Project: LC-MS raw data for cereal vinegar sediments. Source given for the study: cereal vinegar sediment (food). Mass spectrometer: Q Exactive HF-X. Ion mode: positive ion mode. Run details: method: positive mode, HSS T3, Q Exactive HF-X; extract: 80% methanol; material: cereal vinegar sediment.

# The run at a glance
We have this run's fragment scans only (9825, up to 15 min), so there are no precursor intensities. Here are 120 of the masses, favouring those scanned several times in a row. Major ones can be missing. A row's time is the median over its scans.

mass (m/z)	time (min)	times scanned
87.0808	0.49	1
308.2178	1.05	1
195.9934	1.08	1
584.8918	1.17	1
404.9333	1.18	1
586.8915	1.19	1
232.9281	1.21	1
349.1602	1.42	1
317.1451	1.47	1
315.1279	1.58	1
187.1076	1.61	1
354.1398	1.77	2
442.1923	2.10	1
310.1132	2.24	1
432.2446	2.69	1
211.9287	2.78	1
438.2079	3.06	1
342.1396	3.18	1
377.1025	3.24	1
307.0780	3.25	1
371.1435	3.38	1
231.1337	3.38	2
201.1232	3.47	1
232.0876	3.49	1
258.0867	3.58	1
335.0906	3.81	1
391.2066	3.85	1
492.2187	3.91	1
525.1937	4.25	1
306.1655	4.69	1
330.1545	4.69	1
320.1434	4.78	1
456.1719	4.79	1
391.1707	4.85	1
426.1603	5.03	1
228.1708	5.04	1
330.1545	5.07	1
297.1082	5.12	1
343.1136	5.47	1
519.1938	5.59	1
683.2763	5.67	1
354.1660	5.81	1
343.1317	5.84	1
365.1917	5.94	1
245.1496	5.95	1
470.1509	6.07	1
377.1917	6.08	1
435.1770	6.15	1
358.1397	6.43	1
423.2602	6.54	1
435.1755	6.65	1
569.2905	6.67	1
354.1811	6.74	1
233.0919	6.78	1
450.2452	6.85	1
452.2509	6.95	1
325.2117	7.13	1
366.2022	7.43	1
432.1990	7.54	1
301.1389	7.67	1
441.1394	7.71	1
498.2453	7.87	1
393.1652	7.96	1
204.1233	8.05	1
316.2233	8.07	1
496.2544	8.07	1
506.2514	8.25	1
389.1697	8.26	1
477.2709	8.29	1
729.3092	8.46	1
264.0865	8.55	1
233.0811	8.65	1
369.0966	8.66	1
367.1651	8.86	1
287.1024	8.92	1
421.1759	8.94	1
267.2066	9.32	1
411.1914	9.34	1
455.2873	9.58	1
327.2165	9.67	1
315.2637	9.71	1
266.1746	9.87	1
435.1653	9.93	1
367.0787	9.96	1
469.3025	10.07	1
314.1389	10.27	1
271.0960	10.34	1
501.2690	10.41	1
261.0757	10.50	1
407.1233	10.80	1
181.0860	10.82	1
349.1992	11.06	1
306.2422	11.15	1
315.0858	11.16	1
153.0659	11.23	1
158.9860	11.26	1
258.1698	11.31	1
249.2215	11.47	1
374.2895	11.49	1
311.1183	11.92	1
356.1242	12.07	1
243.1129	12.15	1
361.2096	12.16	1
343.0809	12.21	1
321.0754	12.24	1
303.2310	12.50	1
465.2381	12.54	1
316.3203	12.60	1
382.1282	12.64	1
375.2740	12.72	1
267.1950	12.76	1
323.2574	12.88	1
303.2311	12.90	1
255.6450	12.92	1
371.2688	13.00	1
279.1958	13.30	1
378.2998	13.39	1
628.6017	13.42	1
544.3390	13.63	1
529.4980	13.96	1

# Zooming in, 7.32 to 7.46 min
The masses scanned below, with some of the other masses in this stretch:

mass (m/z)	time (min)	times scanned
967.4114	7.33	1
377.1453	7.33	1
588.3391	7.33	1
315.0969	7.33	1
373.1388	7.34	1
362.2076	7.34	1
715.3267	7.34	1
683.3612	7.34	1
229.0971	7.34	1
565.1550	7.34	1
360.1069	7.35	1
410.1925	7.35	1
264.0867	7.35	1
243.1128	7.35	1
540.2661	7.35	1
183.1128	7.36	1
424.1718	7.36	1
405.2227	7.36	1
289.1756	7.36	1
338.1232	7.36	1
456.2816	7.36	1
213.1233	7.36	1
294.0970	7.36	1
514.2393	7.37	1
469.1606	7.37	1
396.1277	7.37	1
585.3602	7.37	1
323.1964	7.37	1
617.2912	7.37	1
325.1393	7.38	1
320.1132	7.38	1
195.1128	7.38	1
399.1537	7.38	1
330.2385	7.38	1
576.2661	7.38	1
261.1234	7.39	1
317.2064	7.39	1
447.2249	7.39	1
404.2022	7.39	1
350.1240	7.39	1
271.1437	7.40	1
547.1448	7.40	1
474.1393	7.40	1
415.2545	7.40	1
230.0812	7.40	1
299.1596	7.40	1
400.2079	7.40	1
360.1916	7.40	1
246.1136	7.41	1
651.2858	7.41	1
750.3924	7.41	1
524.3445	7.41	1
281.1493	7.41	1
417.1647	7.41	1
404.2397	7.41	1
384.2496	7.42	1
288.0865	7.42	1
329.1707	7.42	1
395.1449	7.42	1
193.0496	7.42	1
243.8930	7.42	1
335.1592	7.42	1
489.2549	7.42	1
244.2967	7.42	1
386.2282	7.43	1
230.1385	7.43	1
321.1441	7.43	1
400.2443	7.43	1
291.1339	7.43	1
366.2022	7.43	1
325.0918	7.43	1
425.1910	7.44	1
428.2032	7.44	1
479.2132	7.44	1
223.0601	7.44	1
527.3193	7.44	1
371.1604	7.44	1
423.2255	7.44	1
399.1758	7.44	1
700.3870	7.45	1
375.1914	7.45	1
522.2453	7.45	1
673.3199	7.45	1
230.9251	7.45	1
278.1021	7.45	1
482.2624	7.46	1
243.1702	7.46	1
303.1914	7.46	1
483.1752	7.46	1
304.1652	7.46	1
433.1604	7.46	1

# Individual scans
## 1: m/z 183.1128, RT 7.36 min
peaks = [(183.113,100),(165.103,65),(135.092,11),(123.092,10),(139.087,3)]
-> Ion formula C9H15N2O2+; adduct and structure open. (p = 0.99).
Assigned peaks:
183.113 C9H15N2O2+ precursor
165.103 C9H13N2O+ (H2O lost)
139.087 C7H11N2O+ (C2H4O lost)
135.092 C8H11N2+ (CH4O2 lost)
123.092 C7H11N2+ (C2H4O2 lost)

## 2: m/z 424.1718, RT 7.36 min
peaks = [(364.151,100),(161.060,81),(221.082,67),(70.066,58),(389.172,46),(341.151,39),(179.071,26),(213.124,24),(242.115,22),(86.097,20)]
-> Formula candidates: C19H26N3O8+ 0.52. Top candidate: [M+H]+ of C19H25N3O8. Under C19H26N3O8+: assigned product ions: 364.151 C17H22N3O6+, 242.115 C10H16N3O4+, 221.082 C12H13O4+, 213.124 C10H17N2O3+, 179.071 C10H11O3+, 161.060 C10H9O2+, 86.097 C5H12N+, 70.066 C4H8N+. Mass differences fit C2H4O2 to 364.151.

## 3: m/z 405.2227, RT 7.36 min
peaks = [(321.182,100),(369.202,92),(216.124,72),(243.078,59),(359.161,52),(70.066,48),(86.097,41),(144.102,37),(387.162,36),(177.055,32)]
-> Small ions: 144.102 C7H14NO2+, 86.097 C5H12N+, 70.066 C4H8N+. Commonly read as 86.097 (leucine or isoleucine immonium), 70.066 (proline immonium), though other structures fit.

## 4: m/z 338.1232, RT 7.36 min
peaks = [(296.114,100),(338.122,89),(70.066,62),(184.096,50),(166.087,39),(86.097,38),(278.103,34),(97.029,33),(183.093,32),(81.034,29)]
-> Mass differences fit C2H2O to 296.114, C2H4O2 to 278.103. Small ions: 97.029 C5H5O2+, 86.097 C5H12N+, 81.034 C5H5O+, 70.066 C4H8N+. Commonly read as 86.097 (leucine or isoleucine immonium), 70.066 (proline immonium), though other structures fit.

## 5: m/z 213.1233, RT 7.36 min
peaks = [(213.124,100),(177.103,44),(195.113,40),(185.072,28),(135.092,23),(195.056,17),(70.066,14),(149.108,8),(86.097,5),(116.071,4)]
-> Ion formula C10H17N2O3+; adduct and structure open. (p = 1.00). Class: Diazines. Possibly formed in the source.
Assigned peaks:
213.124 C10H17N2O3+ precursor
195.113 C10H15N2O2+ (H2O lost)
177.103 C10H13N2O+ (2 H2O lost)
149.108 C9H13N2+ (CH2O2 + H2O lost)
135.092 C8H11N2+ (C2H6O3 lost)
116.071 C5H10NO2+ (C5H7NO lost)
86.097 C5H12N+
70.066 C4H8N+

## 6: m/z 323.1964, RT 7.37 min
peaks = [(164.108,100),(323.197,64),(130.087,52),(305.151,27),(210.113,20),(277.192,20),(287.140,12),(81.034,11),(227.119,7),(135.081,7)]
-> Ion formula C17H27N2O4+; adduct and structure open. (p = 0.97). Class: Carboxylic acids and derivatives.
Assigned peaks:
323.197 C17H27N2O4+ precursor
277.192 C16H25N2O2+ (CH2O2 lost)
227.119 C14H15N2O+
210.113 C11H16NO3+
164.108 C10H14NO+
135.081 C9H11O+
130.087 C6H12NO2+
81.034 C5H5O+

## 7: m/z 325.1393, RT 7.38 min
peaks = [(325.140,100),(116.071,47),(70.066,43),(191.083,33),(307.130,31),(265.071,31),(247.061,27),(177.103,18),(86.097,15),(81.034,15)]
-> Best ion formula, uncertain: C15H21N2O6+. (p = 0.72).
Assigned peaks:
325.140 C15H21N2O6+ precursor
307.130 C15H19N2O5+ (H2O lost)
247.061 C13H11O5+
191.083 C10H11N2O2+
177.103 C10H13N2O+
116.071 C5H10NO2+
86.097 C5H12N+
81.034 C5H5O+
70.066 C4H8N+

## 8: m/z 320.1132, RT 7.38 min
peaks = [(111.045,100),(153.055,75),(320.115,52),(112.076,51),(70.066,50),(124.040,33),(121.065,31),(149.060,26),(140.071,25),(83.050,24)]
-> Ion formula C16H18NO6+; adduct and structure open. (p = 1.00).
Assigned peaks:
320.115 C16H18NO6+ precursor
153.055 C8H9O3+
149.060 C9H9O2+
140.071 C7H10NO2+
124.040 C6H6NO2+
121.065 C8H9O+
112.076 C6H10NO+
111.045 C6H7O2+
83.050 C5H7O+
70.066 C4H8N+

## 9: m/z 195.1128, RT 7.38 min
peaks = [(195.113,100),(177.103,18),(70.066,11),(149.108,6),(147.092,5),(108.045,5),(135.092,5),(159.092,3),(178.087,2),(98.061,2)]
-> Ion formula C10H15N2O2+; adduct and structure open. (p = 0.99).
Assigned peaks:
195.113 C10H15N2O2+ precursor
178.087 C10H12NO2+ (NH3 lost)
177.103 C10H13N2O+ (H2O lost)
159.092 C10H11N2+ (2 H2O lost)
149.108 C9H13N2+ (CH2O2 lost)
147.092 C9H11N2+ (CH4O2 lost)
135.092 C8H11N2+ (C2H4O2 lost)
108.045 C6H6NO+ (C4H9NO lost)
98.061 C5H8NO+ (C5H7NO lost)
70.066 C4H8N+

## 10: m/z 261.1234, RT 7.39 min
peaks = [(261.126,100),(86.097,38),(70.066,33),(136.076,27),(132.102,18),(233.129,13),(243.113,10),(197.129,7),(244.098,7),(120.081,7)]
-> Ion formula C14H17N2O3+; adduct and structure open. (p = 1.00). Class: Carboxylic acids and derivatives. Possibly formed in the source.
Assigned peaks:
261.126 C14H17N2O3+ precursor
244.098 C14H14NO3+ (NH3 lost)
243.113 C14H15N2O2+ (H2O lost)
233.129 C13H17N2O2+ (CO lost)
136.076 C8H10NO+
120.081 C8H10N+
86.097 C5H12N+
70.066 C4H8N+

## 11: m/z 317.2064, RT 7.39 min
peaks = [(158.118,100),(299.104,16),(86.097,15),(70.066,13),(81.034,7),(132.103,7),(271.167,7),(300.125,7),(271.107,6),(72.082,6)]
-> C15H29N2O5+; most likely C15H28N2O5 as [M+H]+. No structure assigned. (p = 0.92). Class: Carboxylic acids and derivatives.
Assigned peaks:
271.167 C13H23N2O4+ (C2H6O lost)
158.118 C8H16NO2+
132.103 C6H14NO2+
86.097 C5H12N+
81.034 C5H5O+
72.082 C4H10N+
70.066 C4H8N+

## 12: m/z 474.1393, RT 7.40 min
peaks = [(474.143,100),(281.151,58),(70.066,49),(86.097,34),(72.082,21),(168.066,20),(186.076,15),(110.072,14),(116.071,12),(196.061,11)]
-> Small ions: 168.066 C8H10NO3+, 116.071 C5H10NO2+, 110.072 C5H8N3+, 86.097 C5H12N+, 72.082 C4H10N+, 70.066 C4H8N+. Commonly read as 110.072 (histidine immonium), 86.097 (leucine or isoleucine immonium), 70.066 (proline immonium), though other structures fit.

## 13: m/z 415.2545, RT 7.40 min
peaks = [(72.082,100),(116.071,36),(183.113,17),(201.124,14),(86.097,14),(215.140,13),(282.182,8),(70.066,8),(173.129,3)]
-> C19H35N4O6+; most likely C19H34N4O6 as [M+H]+. No structure assigned. (p = 0.99). Class: Polypeptides.
Structure candidates for C19H34N4O6 [M+H]+, most likely first:
CCC(C)C(N)C(=O)NC(CO)C(=O)NC(C(=O)N1CCCC1C(=O)O)C(C)C (in silico), p=16%
something else, p=84%
Assigned peaks:
282.182 C14H24N3O3+
215.140 C10H19N2O3+
201.124 C9H17N2O3+
183.113 C9H15N2O2+
116.071 C5H10NO2+
86.097 C5H12N+
72.082 C4H10N+
70.066 C4H8N+

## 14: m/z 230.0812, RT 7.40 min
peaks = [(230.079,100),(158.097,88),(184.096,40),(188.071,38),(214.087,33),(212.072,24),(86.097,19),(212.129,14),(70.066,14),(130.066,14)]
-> Mass differences fit H2O to 212.072, C2H2O to 188.071. Small ions: 158.097 C11H12N+, 130.066 C9H8N+, 86.097 C5H12N+, 70.066 C4H8N+. Commonly read as 130.066 (indole methylene), 86.097 (leucine or isoleucine immonium), 70.066 (proline immonium), though other structures fit.

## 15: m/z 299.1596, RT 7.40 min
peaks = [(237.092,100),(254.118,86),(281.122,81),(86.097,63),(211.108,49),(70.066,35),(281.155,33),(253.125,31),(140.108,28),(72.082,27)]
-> Best ion formula, uncertain: C14H23N2O5+. (p = 0.79).
Assigned peaks:
211.108 C10H15N2O3+ (C4H8O2 lost)
140.108 C8H14NO+
86.097 C5H12N+
72.082 C4H10N+
70.066 C4H8N+

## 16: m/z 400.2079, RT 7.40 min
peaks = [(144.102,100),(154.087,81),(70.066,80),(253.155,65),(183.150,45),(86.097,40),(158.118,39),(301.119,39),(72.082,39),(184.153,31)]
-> Formula candidates: C18H30N3O7+ 0.55. Top candidate: [M+H]+ of C18H29N3O7. Under C18H30N3O7+: assigned ions: 301.119 C16H17N2O4+, 253.155 C13H21N2O3+, 183.150 C10H19N2O+, 158.118 C8H16NO2+, 154.087 C8H12NO2+, 144.102 C7H14NO2+, 86.097 C5H12N+, 72.082 C4H10N+, 70.066 C4H8N+.

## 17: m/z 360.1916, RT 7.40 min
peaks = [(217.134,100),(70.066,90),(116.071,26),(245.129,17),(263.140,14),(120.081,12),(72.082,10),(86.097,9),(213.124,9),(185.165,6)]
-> Tentatively Pro-Phe-Pro, O=C(NC(Cc1ccccc1)C(=O)N1CCCC1C(=O)O)C1CCCN1 or a related isomer (C19H25N3O4, [M+H]+). (p = 0.52). Class: Polypeptides.
Structure candidates for C19H25N3O4 [M+H]+, most likely first:
Pro-Phe-Pro, O=C(NC(Cc1ccccc1)C(=O)N1CCCC1C(=O)O)C1CCCN1, p=43%
Phe-Pro-Pro, NC(Cc1ccccc1)C(=O)N1CCCC1C(=O)N1CCCC1C(=O)O, p=5%
something else, p=52%
Assigned peaks:
263.140 C14H19N2O3+ (C5H7NO lost)
245.129 C14H17N2O2+
217.134 C13H17N2O+
213.124 C10H17N2O3+
185.165 C10H21N2O+
120.081 C8H10N+
116.071 C5H10NO2+
86.097 C5H12N+
72.082 C4H10N+
70.066 C4H8N+

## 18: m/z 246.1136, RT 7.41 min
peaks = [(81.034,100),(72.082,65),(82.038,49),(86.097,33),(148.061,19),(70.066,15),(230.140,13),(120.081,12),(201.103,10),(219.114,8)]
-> Best ion formula, uncertain: C14H16NO3+. A better scan would help confirm this. (p = 0.90).
Assigned peaks:
120.081 C8H10N+
81.034 C5H5O+
72.082 C4H10N+
70.066 C4H8N+

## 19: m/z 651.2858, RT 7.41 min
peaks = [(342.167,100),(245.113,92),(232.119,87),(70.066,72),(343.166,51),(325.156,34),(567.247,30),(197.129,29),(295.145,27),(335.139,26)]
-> Small ions: 70.066 C4H8N+. Commonly read as 70.066 (proline immonium), though other structures fit.

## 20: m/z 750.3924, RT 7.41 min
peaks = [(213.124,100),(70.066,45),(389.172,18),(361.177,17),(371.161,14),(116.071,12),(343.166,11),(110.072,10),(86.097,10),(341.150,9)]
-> Small ions: 116.071 C5H10NO2+, 110.072 C5H8N3+, 86.097 C5H12N+, 70.066 C4H8N+. Commonly read as 70.066 (proline immonium), though other structures fit.

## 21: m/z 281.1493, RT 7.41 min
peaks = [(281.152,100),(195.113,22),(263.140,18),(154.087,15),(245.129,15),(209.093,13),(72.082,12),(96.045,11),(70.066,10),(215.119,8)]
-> Ion formula C14H21N2O4+; adduct and structure open. (p = 0.99).
Assigned peaks:
281.152 C14H21N2O4+ precursor
263.140 C14H19N2O3+ (H2O lost)
245.129 C14H17N2O2+ (2 H2O lost)
215.119 C13H15N2O+
209.093 C10H13N2O3+ (C4H8O lost)
195.113 C10H15N2O2+ (C4H6O2 lost)
154.087 C8H12NO2+
96.045 C5H6NO+
72.082 C4H10N+
70.066 C4H8N+

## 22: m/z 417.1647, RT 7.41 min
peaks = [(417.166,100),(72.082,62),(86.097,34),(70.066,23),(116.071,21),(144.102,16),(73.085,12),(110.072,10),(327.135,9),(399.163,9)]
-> Best ion formula, uncertain: C21H25N2O7+. A better scan would help confirm this. (p = 0.67).
Assigned peaks:
417.166 C21H25N2O7+ precursor
327.135 C18H19N2O4+ (C3H6O3 lost)
144.102 C7H14NO2+
116.071 C5H10NO2+
86.097 C5H12N+
72.082 C4H10N+
70.066 C4H8N+

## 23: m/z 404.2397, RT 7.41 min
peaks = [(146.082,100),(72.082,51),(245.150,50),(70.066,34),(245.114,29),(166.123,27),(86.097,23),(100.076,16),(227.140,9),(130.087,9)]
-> C18H34N3O7+; most likely C18H33N3O7 as [M+H]+. No structure assigned. (p = 0.82).
Assigned peaks:
245.150 C11H21N2O4+
245.114 C10H17N2O5+
227.140 C11H19N2O3+
166.123 C10H16NO+
146.082 C6H12NO3+
130.087 C6H12NO2+
100.076 C5H10NO+
86.097 C5H12N+
72.082 C4H10N+
70.066 C4H8N+

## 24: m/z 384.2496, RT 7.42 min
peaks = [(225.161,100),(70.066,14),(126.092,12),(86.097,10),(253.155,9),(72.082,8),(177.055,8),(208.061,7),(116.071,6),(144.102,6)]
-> C19H34N3O5+; most likely C19H33N3O5 as [M+H]+. No structure assigned. (p = 0.82).
Assigned peaks:
253.155 C13H21N2O3+
225.161 C12H21N2O2+
208.061 C10H10NO4+
177.055 C10H9O3+
144.102 C7H14NO2+
126.092 C7H12NO+
116.071 C5H10NO2+
86.097 C5H12N+
72.082 C4H10N+
70.066 C4H8N+

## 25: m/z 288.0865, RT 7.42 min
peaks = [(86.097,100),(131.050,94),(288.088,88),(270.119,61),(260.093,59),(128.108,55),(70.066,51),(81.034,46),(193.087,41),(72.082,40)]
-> C15H14NO5+; most likely C15H13NO5 as [M+H]+. No structure assigned.

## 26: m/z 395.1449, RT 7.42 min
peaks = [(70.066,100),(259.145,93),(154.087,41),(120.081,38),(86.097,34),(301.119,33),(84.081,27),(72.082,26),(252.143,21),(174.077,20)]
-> Formula candidates: C18H23N2O8+ 0.51. Top candidate: [M+H]+ of C18H22N2O8. Under C18H23N2O8+: fragment formulas: 301.119 C16H17N2O4+, 259.145 C15H19N2O2+, 174.077 C7H12NO4+, 154.087 C8H12NO2+, 120.081 C8H10N+, 86.097 C5H12N+, 84.081 C5H10N+, 72.082 C4H10N+, 70.066 C4H8N+.

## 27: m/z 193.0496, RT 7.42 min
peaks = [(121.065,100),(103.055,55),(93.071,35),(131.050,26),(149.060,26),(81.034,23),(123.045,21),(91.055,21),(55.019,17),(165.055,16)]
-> Level 3: related to the [M+H-H2O]+ ion of Genipin, COC(=O)C1=COC(O)C2C(CO)=CCC12, with -CH4 (-16.0313 Da). 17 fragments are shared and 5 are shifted. That gives C10H9O4+. The formula is firmer than the structure.
Assigned peaks:
165.055 C9H9O3+ (CO lost)
149.060 C9H9O2+ (CO2 lost)
131.050 C9H7O+ (CH2O3 lost)
121.065 C8H9O+ (C2O3 lost)
103.055 C8H7+ (C2H2O4 lost)
93.071 C7H9+ (C3O4 lost)
91.055 C7H7+
81.034 C5H5O+
55.019 C3H3O+

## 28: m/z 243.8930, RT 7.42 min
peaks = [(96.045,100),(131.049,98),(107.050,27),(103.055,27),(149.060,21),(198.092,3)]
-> No annotation.

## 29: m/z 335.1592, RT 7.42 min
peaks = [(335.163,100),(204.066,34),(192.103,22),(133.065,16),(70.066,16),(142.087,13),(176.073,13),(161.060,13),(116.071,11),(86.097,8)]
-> C17H23N2O5+; most likely C17H22N2O5 as [M+H]+. No structure assigned. (p = 0.84).
Assigned peaks:
335.163 C17H23N2O5+ precursor
204.066 C11H10NO3+
192.103 C11H14NO2+
161.060 C10H9O2+
142.087 C7H12NO2+
133.065 C9H9O+
116.071 C5H10NO2+
86.097 C5H12N+
70.066 C4H8N+

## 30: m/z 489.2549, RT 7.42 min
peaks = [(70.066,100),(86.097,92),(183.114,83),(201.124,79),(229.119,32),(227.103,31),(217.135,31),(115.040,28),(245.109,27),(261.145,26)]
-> Best ion formula, uncertain: C21H37N4O9+. (p = 0.53).
Assigned peaks:
261.145 C11H21N2O5+
245.109 C17H13N2+
229.119 C10H17N2O4+
227.103 C10H15N2O4+
217.135 C13H17N2O+
201.124 C9H17N2O3+
183.114 C9H15N2O2+
115.040 C5H7O3+
86.097 C5H12N+
70.066 C4H8N+

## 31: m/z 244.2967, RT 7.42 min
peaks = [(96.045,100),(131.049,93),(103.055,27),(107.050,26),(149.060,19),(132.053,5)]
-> No confident match or formula.

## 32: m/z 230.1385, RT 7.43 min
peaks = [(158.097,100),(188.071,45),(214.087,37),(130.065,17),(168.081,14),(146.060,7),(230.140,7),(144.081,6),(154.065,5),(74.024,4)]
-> Ion formula C11H20NO4+; adduct and structure open. A better scan would help confirm this. (p = 0.94).
Assigned peaks:
230.140 C11H20NO4+ precursor
158.097 C11H12N+
146.060 C9H8NO+
144.081 C10H10N+
130.065 C9H8N+
74.024 C2H4NO2+

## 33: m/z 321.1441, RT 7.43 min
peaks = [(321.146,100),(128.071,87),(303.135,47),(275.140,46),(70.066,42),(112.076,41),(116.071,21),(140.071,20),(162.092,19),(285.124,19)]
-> Ion formula C16H21N2O5+; adduct and structure open. (p = 0.97).
Assigned peaks:
321.146 C16H21N2O5+ precursor
303.135 C16H19N2O4+ (H2O lost)
285.124 C16H17N2O3+ (2 H2O lost)
275.140 C15H19N2O3+ (CH2O2 lost)
162.092 C10H12NO+
140.071 C7H10NO2+
128.071 C6H10NO2+
116.071 C5H10NO2+
112.076 C6H10NO+
70.066 C4H8N+

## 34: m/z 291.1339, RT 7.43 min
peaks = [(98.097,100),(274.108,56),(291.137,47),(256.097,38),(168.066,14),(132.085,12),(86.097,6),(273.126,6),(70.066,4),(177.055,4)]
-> C15H19N2O4+; most likely C15H18N2O4 as [M+H]+. No structure assigned. (p = 0.85).
Assigned peaks:
291.137 C15H19N2O4+ precursor
274.108 C15H16NO4+ (NH3 lost)
256.097 C15H14NO3+ (H2O + NH3 lost)
168.066 C8H10NO3+
98.097 C6H12N+
86.097 C5H12N+

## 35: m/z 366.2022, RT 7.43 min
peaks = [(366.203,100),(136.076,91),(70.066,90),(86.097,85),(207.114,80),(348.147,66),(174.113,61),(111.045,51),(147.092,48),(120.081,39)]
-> Best ion formula, uncertain: C18H28N3O5+. (p = 0.59).
Structure candidates for C18H27N3O5 [M+H]+, most likely first:
Ala-Tyr-Ile, CCC(C)C(NC(=O)C(Cc1ccc(O)cc1)NC(=O)C(C)N)C(=O)O, p=13%
Tyr-Ala-Ile, CCC(C)C(NC(=O)C(C)NC(=O)C(N)Cc1ccc(O)cc1)C(=O)O, p=8%
Leu-Ser-Phe, CC(C)CC(N)C(=O)NC(CO)C(=O)NC(Cc1ccccc1)C(=O)O, p=4%
CCC(C)C(NC(=O)C(N)Cc1ccco1)C(=O)N1CCCC1C(=O)O, p=3%
something else, p=72%
Assigned peaks:
366.203 C18H28N3O5+ precursor
207.114 C11H15N2O2+
174.113 C8H16NO3+
147.092 C9H11N2+
136.076 C8H10NO+
120.081 C8H10N+
111.045 C6H7O2+
86.097 C5H12N+
70.066 C4H8N+

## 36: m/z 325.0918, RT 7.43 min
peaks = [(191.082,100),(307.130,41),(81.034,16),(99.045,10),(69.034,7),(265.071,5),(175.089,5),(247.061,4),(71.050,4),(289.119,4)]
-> Small ions: 99.045 C5H7O2+, 81.034 C5H5O+, 69.034 C4H5O+.

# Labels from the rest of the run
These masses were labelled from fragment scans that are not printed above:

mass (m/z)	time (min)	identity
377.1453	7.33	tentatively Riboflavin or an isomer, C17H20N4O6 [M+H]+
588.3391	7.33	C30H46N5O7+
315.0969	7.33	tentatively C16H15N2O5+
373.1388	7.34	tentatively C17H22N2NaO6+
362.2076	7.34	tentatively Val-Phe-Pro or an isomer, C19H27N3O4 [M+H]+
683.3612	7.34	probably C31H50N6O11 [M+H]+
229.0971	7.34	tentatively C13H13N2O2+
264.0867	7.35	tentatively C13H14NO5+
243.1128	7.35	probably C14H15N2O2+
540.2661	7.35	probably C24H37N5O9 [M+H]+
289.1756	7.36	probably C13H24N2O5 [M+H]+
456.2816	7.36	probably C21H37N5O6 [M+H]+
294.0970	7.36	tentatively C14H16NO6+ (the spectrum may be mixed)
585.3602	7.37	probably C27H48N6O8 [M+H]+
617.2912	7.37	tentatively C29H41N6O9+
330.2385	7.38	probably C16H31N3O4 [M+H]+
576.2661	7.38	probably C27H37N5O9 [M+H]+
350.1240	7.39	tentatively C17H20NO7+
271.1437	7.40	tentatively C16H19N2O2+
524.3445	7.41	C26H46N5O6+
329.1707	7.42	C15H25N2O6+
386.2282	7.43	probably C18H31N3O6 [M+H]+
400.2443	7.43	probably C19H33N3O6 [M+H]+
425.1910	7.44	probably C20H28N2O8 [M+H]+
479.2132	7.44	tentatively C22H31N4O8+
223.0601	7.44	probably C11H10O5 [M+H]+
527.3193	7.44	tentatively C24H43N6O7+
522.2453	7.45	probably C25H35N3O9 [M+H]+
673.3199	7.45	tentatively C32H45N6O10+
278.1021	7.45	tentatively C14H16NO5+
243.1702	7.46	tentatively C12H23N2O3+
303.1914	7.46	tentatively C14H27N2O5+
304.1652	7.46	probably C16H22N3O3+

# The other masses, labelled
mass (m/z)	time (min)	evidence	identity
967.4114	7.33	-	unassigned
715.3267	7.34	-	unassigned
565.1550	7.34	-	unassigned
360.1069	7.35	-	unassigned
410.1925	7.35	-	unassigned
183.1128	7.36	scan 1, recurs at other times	C9H15N2O2+ (perhaps background, or a peak's tail)
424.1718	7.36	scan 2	unassigned
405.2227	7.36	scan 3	unassigned
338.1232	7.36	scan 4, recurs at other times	unassigned (perhaps background, or a peak's tail)
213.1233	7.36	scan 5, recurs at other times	C10H17N2O3+ (perhaps background, or a peak's tail)
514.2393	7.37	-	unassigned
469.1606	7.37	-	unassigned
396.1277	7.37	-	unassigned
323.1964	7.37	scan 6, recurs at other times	C17H27N2O4+ (perhaps background, or a peak's tail)
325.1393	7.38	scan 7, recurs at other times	tentatively C15H21N2O6+ (perhaps background, or a peak's tail)
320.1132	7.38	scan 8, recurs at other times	C16H18NO6+ (perhaps background, or a peak's tail)
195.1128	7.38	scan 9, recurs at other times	C10H15N2O2+ (perhaps background, or a peak's tail)
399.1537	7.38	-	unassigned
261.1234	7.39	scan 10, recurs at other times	C14H17N2O3+ (perhaps background, or a peak's tail)
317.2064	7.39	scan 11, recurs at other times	probably C15H28N2O5 [M+H]+ (perhaps background, or a peak's tail)
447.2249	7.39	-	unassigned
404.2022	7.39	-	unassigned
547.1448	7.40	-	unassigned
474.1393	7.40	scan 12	unassigned
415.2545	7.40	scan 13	probably C19H34N4O6 [M+H]+
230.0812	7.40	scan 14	unassigned
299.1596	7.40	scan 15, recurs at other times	tentatively C14H23N2O5+ (perhaps background, or a peak's tail)
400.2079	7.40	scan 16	unassigned
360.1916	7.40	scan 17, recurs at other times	tentatively Pro-Phe-Pro or an isomer, C19H25N3O4 [M+H]+ (perhaps background, or a peak's tail)
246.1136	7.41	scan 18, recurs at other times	tentatively C14H16NO3+ (perhaps background, or a peak's tail)
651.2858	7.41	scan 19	unassigned
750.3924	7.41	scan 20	unassigned
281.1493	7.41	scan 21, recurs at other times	C14H21N2O4+ (perhaps background, or a peak's tail)
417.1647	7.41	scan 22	tentatively C21H25N2O7+
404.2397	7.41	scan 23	probably C18H33N3O7 [M+H]+
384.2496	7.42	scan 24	probably C19H33N3O5 [M+H]+
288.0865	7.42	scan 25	probably C15H13NO5 [M+H]+
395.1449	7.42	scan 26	unassigned
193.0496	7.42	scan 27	C10H9O4+
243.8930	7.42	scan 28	unassigned
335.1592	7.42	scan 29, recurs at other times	probably C17H22N2O5 [M+H]+ (perhaps background, or a peak's tail)
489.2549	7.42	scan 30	tentatively C21H37N4O9+
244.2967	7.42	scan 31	unassigned
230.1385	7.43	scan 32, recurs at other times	probably C11H20NO4+ (perhaps background, or a peak's tail)
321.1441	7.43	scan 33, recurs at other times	C16H21N2O5+ (perhaps background, or a peak's tail)
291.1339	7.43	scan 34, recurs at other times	probably C15H18N2O4 [M+H]+ (perhaps background, or a peak's tail)
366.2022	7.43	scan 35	tentatively C18H28N3O5+
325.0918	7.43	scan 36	unassigned
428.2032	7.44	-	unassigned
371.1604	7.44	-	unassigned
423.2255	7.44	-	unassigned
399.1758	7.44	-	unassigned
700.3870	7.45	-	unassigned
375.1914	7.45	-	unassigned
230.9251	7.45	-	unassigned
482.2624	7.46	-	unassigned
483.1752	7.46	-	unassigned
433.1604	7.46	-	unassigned